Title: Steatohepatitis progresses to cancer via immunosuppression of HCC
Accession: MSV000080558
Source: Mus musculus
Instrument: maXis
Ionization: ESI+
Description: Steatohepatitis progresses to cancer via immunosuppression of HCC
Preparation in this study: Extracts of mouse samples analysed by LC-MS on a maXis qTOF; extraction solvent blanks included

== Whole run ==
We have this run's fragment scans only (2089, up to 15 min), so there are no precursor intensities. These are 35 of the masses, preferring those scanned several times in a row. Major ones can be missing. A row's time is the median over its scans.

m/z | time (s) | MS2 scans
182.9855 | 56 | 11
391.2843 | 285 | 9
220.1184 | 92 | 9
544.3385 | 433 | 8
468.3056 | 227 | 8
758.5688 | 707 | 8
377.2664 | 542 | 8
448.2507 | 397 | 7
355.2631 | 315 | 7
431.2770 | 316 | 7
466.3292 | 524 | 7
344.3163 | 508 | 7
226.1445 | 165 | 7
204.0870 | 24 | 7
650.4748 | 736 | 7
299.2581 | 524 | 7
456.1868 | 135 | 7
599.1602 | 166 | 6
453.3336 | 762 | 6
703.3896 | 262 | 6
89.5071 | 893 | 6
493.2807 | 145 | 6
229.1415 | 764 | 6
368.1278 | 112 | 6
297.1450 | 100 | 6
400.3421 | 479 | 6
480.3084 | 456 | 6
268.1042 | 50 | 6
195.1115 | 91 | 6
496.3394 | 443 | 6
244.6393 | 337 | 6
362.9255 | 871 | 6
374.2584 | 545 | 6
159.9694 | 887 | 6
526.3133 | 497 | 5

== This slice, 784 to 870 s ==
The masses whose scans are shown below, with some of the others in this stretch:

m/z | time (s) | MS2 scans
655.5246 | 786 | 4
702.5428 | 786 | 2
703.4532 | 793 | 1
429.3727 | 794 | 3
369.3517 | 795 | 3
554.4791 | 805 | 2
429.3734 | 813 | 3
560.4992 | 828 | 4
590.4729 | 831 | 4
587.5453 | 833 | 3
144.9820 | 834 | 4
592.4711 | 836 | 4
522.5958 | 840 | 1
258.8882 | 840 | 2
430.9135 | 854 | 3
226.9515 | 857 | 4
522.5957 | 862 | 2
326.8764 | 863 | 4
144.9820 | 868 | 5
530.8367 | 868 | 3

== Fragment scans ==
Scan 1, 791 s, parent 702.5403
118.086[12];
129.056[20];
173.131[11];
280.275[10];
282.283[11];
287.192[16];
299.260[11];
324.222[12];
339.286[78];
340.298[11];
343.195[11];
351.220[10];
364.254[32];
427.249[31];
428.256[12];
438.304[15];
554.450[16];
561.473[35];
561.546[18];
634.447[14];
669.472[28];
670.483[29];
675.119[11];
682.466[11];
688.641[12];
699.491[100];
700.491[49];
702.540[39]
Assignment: Ion formula probably C39H77NO7P+.

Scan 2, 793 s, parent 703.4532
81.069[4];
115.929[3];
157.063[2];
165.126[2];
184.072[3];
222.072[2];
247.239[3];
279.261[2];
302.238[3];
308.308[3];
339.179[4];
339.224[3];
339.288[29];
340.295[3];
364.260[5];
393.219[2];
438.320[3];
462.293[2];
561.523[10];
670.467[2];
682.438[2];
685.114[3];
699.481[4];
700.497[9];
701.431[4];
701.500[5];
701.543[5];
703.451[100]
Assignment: No formula scored well. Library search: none.

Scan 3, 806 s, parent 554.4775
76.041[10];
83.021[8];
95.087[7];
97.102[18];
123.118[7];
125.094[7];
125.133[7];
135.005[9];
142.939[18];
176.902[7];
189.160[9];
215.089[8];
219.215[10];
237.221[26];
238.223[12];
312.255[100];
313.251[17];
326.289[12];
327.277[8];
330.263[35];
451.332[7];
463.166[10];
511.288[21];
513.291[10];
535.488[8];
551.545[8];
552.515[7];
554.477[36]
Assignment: Ion formula probably C33H64NO5+. Estimated probability 0.83.
Possible structures for C33H63NO5 [M+H]+ (probability):
  0.20 Topostin B-553, CCCCCCCCCCCCCC(CC(=O)NCC(=O)O)OC(=O)CCCCCCCCCCCC(C)C
  0.04 2-(9-decanoyloxyhenicosanoylamino)acetic acid, CCCCCCCCCCCCC(CCCCCCCC(=O)NCC(=O)O)OC(=O)CCCCCCCCC
  0.76 something else
Annotated peaks:
  m/z 554.477 C33H64NO5+ (precursor)
  m/z 330.263 C18H36NO4+
  m/z 312.255 C18H34NO3+
  m/z 237.221 C16H29O+
  m/z 215.089 C10H15O5+
  m/z 125.133 C9H17+
  m/z 123.118 C9H15+
  m/z 97.102 C7H13+
  m/z 95.087 C7H11+

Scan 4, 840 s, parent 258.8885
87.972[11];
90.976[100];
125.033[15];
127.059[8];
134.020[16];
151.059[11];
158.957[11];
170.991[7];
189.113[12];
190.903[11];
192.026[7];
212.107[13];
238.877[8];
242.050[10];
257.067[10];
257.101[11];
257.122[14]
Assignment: Likely inorganic or metal-containing ion. A better scan would help confirm this. Estimated probability 0.77.

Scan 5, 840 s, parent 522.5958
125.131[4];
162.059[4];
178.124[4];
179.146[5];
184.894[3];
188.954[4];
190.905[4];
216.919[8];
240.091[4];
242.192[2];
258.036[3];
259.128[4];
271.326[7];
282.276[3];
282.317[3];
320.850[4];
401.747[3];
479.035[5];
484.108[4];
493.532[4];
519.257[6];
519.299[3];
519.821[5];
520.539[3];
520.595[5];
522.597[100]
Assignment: Ion formula probably C36H76N+. A better scan would help confirm this.

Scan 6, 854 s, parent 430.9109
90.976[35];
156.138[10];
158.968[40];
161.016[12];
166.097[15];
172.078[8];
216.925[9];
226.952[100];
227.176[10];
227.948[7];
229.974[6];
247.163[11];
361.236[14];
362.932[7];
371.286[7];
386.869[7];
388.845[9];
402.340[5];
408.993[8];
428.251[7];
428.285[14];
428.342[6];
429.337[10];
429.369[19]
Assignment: Likely salt cluster ion. A better scan would help confirm this. Estimated probability 0.75.

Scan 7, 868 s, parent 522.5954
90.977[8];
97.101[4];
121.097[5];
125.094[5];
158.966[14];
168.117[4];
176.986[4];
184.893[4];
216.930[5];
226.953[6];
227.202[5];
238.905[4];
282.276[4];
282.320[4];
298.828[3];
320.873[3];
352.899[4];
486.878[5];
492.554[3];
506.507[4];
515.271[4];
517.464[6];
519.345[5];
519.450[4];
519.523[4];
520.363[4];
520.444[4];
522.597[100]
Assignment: Ion formula probably C36H76N+. The call may need more than this one scan.

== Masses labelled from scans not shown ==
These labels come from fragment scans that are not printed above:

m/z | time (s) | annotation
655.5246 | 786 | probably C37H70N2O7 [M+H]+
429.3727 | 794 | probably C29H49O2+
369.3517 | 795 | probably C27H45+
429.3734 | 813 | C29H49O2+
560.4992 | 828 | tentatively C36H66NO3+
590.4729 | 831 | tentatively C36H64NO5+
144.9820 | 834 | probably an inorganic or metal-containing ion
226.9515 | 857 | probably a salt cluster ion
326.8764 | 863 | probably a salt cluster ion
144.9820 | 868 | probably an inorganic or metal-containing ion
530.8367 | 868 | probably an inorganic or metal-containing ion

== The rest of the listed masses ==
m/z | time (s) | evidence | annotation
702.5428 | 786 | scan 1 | tentatively C39H77NO7P+
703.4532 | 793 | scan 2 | no label
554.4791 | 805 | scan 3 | tentatively C33H64NO5+
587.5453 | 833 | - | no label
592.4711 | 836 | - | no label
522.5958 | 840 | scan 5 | tentatively C36H76N+
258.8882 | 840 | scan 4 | probably an inorganic or metal-containing ion
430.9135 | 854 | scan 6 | probably a salt cluster ion
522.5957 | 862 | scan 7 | tentatively C36H76N+